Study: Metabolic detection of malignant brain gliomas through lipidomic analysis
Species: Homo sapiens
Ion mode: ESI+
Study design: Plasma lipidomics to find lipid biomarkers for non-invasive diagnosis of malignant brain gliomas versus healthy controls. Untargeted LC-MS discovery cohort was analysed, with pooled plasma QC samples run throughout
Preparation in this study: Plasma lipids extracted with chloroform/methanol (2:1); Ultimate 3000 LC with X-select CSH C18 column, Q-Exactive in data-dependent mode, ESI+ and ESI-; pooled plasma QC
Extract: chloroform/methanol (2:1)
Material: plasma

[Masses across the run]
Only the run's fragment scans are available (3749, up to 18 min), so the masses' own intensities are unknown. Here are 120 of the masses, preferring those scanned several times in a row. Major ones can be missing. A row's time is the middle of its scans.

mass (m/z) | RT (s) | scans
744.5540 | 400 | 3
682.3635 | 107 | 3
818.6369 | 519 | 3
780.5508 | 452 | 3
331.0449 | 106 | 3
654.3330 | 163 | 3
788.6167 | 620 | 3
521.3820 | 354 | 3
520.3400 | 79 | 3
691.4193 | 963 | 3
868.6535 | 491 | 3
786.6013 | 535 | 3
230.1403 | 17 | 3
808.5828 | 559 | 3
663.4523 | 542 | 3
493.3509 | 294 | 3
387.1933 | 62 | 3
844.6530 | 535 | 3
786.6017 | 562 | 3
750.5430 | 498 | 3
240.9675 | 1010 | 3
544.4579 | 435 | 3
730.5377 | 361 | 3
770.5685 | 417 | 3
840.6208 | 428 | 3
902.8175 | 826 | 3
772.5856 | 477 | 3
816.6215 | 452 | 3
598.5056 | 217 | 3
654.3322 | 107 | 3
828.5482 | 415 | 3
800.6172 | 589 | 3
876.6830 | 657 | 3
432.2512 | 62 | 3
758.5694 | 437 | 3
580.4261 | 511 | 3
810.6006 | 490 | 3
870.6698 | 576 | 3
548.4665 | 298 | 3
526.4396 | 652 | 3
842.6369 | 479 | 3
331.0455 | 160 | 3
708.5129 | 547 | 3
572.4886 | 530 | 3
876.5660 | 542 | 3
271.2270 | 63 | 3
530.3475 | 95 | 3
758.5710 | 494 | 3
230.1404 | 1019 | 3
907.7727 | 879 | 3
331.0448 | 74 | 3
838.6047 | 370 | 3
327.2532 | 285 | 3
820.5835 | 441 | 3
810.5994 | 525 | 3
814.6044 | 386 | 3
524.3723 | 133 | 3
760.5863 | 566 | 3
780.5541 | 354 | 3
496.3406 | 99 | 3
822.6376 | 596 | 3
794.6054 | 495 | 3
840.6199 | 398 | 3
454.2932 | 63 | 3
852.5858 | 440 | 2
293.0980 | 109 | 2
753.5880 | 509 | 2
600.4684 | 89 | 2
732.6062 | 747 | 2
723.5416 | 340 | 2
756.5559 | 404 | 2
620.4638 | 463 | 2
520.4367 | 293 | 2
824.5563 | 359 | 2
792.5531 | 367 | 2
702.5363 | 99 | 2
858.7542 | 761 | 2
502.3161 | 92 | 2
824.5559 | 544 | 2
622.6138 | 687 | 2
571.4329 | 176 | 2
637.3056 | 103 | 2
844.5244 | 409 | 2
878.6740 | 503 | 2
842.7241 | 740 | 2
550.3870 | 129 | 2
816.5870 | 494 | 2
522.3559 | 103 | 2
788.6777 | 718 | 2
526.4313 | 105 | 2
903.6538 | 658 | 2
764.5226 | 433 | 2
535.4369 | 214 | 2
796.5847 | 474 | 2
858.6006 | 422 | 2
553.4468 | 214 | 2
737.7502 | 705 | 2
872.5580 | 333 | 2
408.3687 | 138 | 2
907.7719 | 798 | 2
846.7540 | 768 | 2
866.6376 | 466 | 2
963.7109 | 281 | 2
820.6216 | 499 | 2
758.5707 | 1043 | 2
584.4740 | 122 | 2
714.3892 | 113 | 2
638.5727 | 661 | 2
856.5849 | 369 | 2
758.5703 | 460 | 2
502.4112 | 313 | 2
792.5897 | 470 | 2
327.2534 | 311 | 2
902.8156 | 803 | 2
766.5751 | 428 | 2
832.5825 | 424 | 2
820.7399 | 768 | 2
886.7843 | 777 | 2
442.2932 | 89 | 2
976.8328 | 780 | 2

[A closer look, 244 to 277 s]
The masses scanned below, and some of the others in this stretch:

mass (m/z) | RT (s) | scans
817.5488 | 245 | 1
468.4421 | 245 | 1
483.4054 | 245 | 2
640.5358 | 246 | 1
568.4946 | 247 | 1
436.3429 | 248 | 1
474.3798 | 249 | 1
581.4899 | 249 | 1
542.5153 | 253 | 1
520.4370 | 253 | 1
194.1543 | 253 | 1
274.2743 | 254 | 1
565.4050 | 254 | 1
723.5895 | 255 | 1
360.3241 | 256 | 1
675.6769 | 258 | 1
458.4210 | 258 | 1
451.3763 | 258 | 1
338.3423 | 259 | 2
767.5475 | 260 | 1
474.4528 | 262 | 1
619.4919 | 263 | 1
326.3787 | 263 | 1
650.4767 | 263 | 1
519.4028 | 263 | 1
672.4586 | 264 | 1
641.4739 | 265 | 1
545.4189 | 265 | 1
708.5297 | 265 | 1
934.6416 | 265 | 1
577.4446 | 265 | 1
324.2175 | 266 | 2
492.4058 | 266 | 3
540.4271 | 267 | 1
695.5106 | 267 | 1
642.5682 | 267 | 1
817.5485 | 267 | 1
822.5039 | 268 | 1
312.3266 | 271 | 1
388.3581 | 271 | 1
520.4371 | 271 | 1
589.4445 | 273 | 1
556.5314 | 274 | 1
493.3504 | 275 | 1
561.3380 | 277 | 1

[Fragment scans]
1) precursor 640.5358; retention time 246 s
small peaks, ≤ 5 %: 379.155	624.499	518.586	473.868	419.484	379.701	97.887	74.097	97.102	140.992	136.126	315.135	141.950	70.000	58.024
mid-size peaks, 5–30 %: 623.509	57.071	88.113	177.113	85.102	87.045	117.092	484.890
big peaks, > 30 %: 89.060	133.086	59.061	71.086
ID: [M+NH4]+ of C34H70O9; a weak lead is CCCCCCCCCCCCCCCCCCOCCOCCOCCOCCOCCOCCOCCOCCO or something close to it. Confidence 0.60. Likely class: Organooxygen compounds.
Fragment ions:
  57.071: C4H9+
  71.086: C5H11+
  85.102: C6H13+
  87.045: C4H7O2+
  117.092: C6H13O2+

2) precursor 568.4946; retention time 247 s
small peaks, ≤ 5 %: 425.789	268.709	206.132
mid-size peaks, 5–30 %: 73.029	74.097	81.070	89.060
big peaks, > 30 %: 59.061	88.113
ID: Low-mass fragments fit 89.060 C4H9O2+, 88.113 C5H14N+, 81.070 C6H9+, 74.097 C4H12N+, 73.029 C3H5O2+, 59.061 C2H7N2+.

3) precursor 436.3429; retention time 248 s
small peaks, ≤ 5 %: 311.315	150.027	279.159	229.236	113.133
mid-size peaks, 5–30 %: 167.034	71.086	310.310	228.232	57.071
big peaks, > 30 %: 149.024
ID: C26H46NO4+; most likely C26H42O4 as [M+NH4]+. No structure assigned. Confidence 0.91. Likely class: Benzene and substituted derivatives.
Chance of each structure for C26H42O4 [M+NH4]+:
  0.11 Dinonyl phthalate, CCCCCCCCCOC(=O)c1ccccc1C(=O)OCCCCCCCCC
  0.05 Octyl decyl phthalate, CCCCCCCCCCOC(=O)c1ccccc1C(=O)OCCCCCCCC
  0.04 1-O-heptyl 2-O-undecyl benzene-1,2-dicarboxylate, CCCCCCCCCCCOC(=O)c1ccccc1C(=O)OCCCCCCC
  0.03 bis(2-ethylheptyl) benzene-1,2-dicarboxylate, CCCCCC(CC)COC(=O)c1ccccc1C(=O)OCC(CC)CCCCC
  0.77 something else
Fragment ions:
  57.071: C4H9+
  71.086: C5H11+
  149.024: C8H5O3+
  167.034: C8H7O4+
  228.232: C14H30NO+
  310.310: C20H40NO+

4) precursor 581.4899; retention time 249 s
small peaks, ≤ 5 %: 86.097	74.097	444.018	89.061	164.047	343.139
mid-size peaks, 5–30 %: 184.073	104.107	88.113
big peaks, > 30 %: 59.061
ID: Formula candidates: C34H65N2O5+ 0.68. Assuming C34H65N2O5+: assigned product ions: 104.107 C5H14NO+, 88.113 C5H14N+, 86.097 C5H12N+, 59.061 C2H7N2+.

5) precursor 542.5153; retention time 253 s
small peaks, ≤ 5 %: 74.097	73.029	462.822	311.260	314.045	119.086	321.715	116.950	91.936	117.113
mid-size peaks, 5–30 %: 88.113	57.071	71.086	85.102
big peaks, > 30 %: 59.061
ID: Low-mass fragments fit 88.113 C5H14N+, 85.102 C6H13+, 71.086 C5H11+, 59.061 C2H7N2+, 57.071 C4H9+.

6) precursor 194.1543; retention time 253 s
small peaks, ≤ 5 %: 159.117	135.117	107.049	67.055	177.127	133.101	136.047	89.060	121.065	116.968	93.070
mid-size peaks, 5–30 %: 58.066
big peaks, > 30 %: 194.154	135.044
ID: C12H20NO+; most likely C12H19NO as [M+H]+. No structure assigned.

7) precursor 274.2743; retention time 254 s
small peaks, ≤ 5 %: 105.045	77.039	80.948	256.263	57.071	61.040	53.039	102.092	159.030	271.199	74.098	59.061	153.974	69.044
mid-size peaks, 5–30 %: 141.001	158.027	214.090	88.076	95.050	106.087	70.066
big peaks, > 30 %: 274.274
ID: Composition C16H36NO2+; not identified further.

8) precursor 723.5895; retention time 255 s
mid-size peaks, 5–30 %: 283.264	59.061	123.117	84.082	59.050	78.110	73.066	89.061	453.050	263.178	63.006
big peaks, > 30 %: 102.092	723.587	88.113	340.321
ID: Formula candidates: C42H79N2O7+ 0.25. Low-mass fragments fit 123.117 C9H15+, 88.113 C5H14N+, 84.082 C5H10N+, 73.066 C4H9O+, 59.061 C2H7N2+, 59.050 C3H7O+.

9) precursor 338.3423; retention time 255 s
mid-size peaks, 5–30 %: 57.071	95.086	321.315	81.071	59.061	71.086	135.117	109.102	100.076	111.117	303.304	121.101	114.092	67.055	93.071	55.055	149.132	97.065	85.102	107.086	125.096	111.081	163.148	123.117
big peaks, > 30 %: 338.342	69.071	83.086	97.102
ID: Lipid FA 22:1 amide (C22H43NO, [M+H]+), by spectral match. Belongs to fatty acid amide.
Fragment ions:
  55.055: C4H7+
  57.071: C4H9+
  67.055: C5H7+
  69.071: C5H9+
  71.086: C5H11+
  81.071: C6H9+
  83.086: C6H11+
  85.102: C6H13+
  93.071: C7H9+
  95.086: C7H11+
  97.065: C6H9O+
  97.102: C7H13+
  100.076: C5H10NO+
  107.086: C8H11+
  109.102: C8H13+
  111.081: C7H11O+
  111.117: C8H15+
  114.092: C6H12NO+
  121.101: C9H13+
  123.117: C9H15+
  125.096: C8H13O+
  135.117: C10H15+
  149.132: C11H17+
  163.148: C12H19+
  338.342: precursor

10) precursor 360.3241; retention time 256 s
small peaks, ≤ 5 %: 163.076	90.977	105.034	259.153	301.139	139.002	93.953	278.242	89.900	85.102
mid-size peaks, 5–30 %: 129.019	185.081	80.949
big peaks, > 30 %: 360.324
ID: Appears at about the same time as scan 9, and together they fit one molecule, C22H43NO, as [M+H]+ there and [M+Na]+ here. That would make the ion C22H43NNaO+.

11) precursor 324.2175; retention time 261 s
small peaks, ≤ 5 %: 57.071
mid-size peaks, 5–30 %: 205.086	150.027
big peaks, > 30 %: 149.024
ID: [M+NH4]+ of C18H26O4; a weak lead is 2-O-(3-methylbutyl) 1-O-pentyl benzene-1,2-dicarboxylate, CCCCCOC(=O)c1ccccc1C(=O)OCCC(C)C or something close to it. Confidence 0.51. Likely class: Benzene and substituted derivatives.
Fragment ions:
  149.024: C8H5O3+

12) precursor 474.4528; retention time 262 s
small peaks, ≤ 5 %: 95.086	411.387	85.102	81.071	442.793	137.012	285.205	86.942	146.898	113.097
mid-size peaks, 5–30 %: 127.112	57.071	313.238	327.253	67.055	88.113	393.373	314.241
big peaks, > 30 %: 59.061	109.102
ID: C28H60NO4+; most likely C28H56O4 as [M+NH4]+. No structure assigned. Confidence 0.97.
Fragment ions:
  57.071: C4H9+
  67.055: C5H7+
  95.086: C7H11+
  109.102: C8H13+
  127.112: C8H15O+
  393.373: C26H49O2+
  411.387: C26H51O3+

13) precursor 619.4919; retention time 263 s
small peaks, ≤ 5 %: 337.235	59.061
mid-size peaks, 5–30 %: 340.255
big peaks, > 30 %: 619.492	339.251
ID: Ion formula probably C36H68NaO6+. Confidence 0.61.
Fragment ions:
  337.235: C18H34NaO4+
  339.251: C18H36NaO4+
  619.492: precursor

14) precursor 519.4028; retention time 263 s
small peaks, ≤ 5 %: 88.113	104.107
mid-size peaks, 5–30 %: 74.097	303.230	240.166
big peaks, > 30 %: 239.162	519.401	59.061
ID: Formula candidates: C27H55N2O7+ 0.11. Low-mass fragments fit 74.097 C4H12N+, 59.061 C2H7N2+.

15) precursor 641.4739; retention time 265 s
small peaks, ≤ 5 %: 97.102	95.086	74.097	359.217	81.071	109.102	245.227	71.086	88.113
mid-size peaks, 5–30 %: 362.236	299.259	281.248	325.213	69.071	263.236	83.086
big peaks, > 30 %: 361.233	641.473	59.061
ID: Ion formula probably C35H65N2O8+. This ion alone may not settle the call.

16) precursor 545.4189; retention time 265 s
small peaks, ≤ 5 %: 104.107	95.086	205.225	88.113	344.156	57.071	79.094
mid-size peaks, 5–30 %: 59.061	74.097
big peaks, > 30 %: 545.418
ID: Ion formula probably C32H58NaO5+. This ion alone may not settle the call.

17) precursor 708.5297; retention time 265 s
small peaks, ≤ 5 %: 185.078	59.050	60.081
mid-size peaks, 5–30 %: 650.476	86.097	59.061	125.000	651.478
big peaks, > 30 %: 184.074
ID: Low-mass fragments fit 86.097 C5H12N+, 59.061 C2H7N2+.

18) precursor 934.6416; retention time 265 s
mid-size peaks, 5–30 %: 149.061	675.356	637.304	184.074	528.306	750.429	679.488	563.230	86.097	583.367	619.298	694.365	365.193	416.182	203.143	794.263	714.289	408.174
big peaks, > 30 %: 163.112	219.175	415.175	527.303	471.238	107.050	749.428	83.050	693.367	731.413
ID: [M+NH4]+ of C56H84O10, probably CC(C)(C)c1cc(CCC(=O)OCC(CO)(COC(=O)CCc2cc(C(C)(C)C)c(O)c(C(C)(C)C)c2)COC(=O)CCc2cc(C(C)(C)C)c(O)c(C(C)(C)C)c2)cc(C(C)(C)C)c1O. Confidence 0.73.
Chance of each structure for C56H84O10 [M+NH4]+:
  0.73 CC(C)(C)c1cc(CCC(=O)OCC(CO)(COC(=O)CCc2cc(C(C)(C)C)c(O)c(C(C)(C)C)c2)COC(=O)CCc2cc(C(C)(C)C)c(O)c(C(C)(C)C)c2)cc(C(C)(C)C)c1O
  0.27 something else
Fragment ions:
  83.050: C5H7O+
  107.050: C7H7O+ hydroxybenzyl
  149.061: C9H9O2+
  163.112: C11H15O+
  203.143: C14H19O+
  219.175: C15H23O+ (piece *Cc1cc(C(C)(C)C)c(O)c(C(C)(C)C)c1)
  365.193: C27H25O+
  471.238: C27H35O7+
  527.303: C31H43O7+
  583.367: C35H51O7+
  637.304: C36H45O10+
  679.488: C42H65NO6+•
  693.367: C40H53O10+
  694.365: C39H52NO10+
  749.428: C44H61O10+

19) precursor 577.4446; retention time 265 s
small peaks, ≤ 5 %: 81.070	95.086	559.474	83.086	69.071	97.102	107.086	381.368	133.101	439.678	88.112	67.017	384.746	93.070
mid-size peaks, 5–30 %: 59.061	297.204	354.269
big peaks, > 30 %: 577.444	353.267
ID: Low-mass fragments fit 95.086 C7H11+, 81.070 C6H9+, 59.061 C2H7N2+.

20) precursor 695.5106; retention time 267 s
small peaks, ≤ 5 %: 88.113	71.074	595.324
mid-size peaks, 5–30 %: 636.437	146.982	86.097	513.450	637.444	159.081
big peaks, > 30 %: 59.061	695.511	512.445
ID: C37H73N2NaO6P+; most likely C37H73N2O6P as [M+Na]+. No structure assigned. Confidence 0.79.
Fragment ions:
  59.061: C2H7N2+
  86.097: C5H12N+
  88.113: C5H14N+
  146.982: C2H5NaO4P+
  159.081: C11H11O+
  512.445: C32H59NNaO2+
  636.437: C34H64NNaO6P+
  695.511: precursor

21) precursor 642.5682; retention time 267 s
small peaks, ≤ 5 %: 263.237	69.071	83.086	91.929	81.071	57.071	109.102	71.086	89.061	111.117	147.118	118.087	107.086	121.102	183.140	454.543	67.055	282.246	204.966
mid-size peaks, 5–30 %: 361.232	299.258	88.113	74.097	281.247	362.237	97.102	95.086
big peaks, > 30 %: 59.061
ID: Low-mass fragments fit 97.102 C7H13+, 95.086 C7H11+, 88.113 C5H14N+, 74.097 C4H12N+, 59.061 C2H7N2+.

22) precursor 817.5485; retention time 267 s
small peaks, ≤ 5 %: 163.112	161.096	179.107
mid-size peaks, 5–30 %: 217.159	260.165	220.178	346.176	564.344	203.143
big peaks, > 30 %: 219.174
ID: C48H73N4O7+; most likely C48H69N3O7 as [M+NH4]+. No structure assigned. Confidence 0.77. Likely class: Benzene and substituted derivatives.
Chance of each structure for C48H69N3O7 [M+NH4]+:
  0.06 CC(C)(C)c1cc(Cn2c(=O)n(Cc3cc(C(C)(C)C)c(O)c(C(C)(C)C)c3)c(=O)n(Cc3cc(C(C)(C)C)c(O)c(C(C)(C)CO)c3)c2=O)cc(C(C)(C)C)c1O (in silico)
  0.06 CC(C)(C)c1cc(Cn2c(=O)n(Cc3cc(C(C)(C)C)c(O)c(C(C)(C)C)c3)c(=O)n(C(O)c3cc(C(C)(C)C)c(O)c(C(C)(C)C)c3)c2=O)cc(C(C)(C)C)c1O (in silico)
  0.88 something else
Fragment ions:
  203.143: C14H19O+
  346.176: C18H24N3O4+
  564.344: C33H46N3O5+

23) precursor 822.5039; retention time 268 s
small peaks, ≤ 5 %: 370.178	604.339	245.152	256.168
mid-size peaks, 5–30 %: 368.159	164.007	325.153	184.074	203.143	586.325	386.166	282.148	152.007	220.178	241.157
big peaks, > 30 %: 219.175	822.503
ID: Comes out with scan 22, and together they fit one molecule, C48H69N3O7, as [M+NH4]+ there and [M+Na]+ here. So this ion is probably C48H69N3NaO7+.
Chance of each structure for C48H69N3O7 [M+Na]+:
  0.07 CC(C)(C)c1cc(Cn2c(=O)n(Cc3cc(C(C)(C)C)c(O)c(C(C)(C)C)c3)c(=O)n(Cc3cc(C(C)(C)C)c(O)c(C(C)(C)CO)c3)c2=O)cc(C(C)(C)C)c1O (in silico)
  0.04 CC(C)(C)c1cc(Cn2c(=O)n(Cc3cc(C(C)(C)C)c(O)c(C(C)(C)C)c3)c(=O)n(C(O)c3cc(C(C)(C)C)c(O)c(C(C)(C)C)c3)c2=O)cc(C(C)(C)C)c1O (in silico)
  0.04 CC(C)(C)c1cc(Cn2c(=O)n(Cc3cc(C(C)(C)C)c(O)c(C(C)(C)C)c3)c(=O)n(Cc3cc(C(C)(C)C)c(O)c(C(C)(C)C)c3O)c2=O)cc(C(C)(C)C)c1O (in silico)
  0.85 something else
Fragment ions:
  152.007: C3H3N3NaO3+
  164.007: C4H3N3NaO3+
  203.143: C14H19O+
  219.175: C15H23O+
  282.148: C16H21NNaO2+
  325.153: C17H22N2NaO3+
  368.159: C18H23N3NaO4+
  822.503: precursor

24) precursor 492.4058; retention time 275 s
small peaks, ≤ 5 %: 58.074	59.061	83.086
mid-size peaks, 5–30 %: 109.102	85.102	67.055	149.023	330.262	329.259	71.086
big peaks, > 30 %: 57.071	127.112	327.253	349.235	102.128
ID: Composition C30H54NO4+; not identified further. Confidence 0.94. Likely class: Benzene and substituted derivatives. A better scan would help confirm this.
Fragment ions:
  57.071: C4H9+
  67.055: C5H7+
  71.086: C5H11+
  85.102: C6H13+
  109.102: C8H13+
  127.112: C8H15O+
  327.253: C19H35O4+

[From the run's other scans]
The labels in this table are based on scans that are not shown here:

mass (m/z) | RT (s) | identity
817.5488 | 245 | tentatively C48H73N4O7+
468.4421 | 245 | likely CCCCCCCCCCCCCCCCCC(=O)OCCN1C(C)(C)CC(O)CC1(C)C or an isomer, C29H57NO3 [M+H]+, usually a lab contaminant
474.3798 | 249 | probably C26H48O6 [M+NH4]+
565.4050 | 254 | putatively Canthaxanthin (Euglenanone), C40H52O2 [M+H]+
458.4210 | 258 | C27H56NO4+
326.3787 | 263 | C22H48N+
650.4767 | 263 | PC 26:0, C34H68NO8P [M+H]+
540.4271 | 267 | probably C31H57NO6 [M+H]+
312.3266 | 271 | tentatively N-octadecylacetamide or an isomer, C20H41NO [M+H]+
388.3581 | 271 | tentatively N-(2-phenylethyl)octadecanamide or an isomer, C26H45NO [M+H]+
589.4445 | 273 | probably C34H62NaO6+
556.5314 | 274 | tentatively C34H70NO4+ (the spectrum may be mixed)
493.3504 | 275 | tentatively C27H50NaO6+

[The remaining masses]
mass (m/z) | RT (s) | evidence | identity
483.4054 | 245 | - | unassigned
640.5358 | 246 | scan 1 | tentatively CCCCCCCCCCCCCCCCCCOCCOCCOCCOCCOCCOCCOCCOCCO or an isomer, C34H70O9 [M+NH4]+, usually a lab contaminant
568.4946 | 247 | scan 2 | unassigned
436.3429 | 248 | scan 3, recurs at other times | probably C26H42O4 [M+NH4]+ (perhaps background, or a peak's tail)
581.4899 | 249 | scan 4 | unassigned
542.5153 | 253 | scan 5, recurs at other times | unassigned (perhaps background, or a peak's tail)
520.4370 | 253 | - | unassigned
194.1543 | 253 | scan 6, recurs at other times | probably C12H19NO [M+H]+ (perhaps background, or a peak's tail)
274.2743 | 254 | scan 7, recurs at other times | probably C16H36NO2+ (perhaps background, or a peak's tail)
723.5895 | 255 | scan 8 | unassigned
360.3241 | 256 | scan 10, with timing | probably [M+Na]+ of the molecule that gives 338.3423 (putatively FA 22:1 amide), usually a lab contaminant
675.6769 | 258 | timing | probably [2M+H]+ of the molecule that gives 338.3423 (putatively FA 22:1 amide), usually a lab contaminant
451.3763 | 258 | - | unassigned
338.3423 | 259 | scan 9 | putatively FA 22:1 amide, C22H43NO [M+H]+, usually a lab contaminant
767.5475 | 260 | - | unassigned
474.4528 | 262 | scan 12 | probably C28H56O4 [M+NH4]+
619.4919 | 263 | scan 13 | tentatively C36H68NaO6+
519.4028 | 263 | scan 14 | unassigned
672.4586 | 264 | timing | probably [M+Na]+ of the molecule that gives 650.4767 (PC 26:0)
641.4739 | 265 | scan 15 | tentatively C35H65N2O8+
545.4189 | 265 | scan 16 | tentatively C32H58NaO5+
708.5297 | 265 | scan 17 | unassigned
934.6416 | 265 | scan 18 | likely CC(C)(C)c1cc(CCC(=O)OCC(CO)(COC(=O)CCc2cc(C(C)(C)C)c(O)c(C(C)(C)C)c2)COC(=O)CCc2cc(C(C)(C)C)c(O)c(C(C)(C)C)c2)cc(C(C)(C)C)c1O, C56H84O10 [M+NH4]+, usually a lab contaminant
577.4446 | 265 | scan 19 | unassigned
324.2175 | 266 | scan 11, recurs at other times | tentatively 2-O-(3-methylbutyl) 1-O-pentyl benzene-1,2-dicarboxylate or an isomer, C18H26O4 [M+NH4]+, usually a lab contaminant (perhaps background, or a peak's tail)
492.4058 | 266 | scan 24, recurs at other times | probably C30H54NO4+ (perhaps background, or a peak's tail)
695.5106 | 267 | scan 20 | probably C37H73N2O6P [M+Na]+
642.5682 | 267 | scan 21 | unassigned
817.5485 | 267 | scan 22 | probably C48H69N3O7 [M+NH4]+
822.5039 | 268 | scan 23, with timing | probably [M+Na]+ of the molecule that gives 817.5485 (C48H69N3O7)
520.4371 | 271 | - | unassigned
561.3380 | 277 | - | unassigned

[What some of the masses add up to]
- At 259 s, 3 masses probably come from one molecule, putatively FA 22:1 amide (C22H43NO), usually a lab contaminant: 338.3423 [M+H]+, 360.3241 [M+Na]+ and 675.6769 [2M+H]+.
- At 263 s, 2 masses probably come from one molecule, PC 26:0 (C34H68NO8P): 650.4767 [M+H]+ and 672.4586 [M+Na]+.
- At 267 s, 2 masses probably come from one molecule, C48H69N3O7: 817.5485 [M+NH4]+ and 822.5039 [M+Na]+.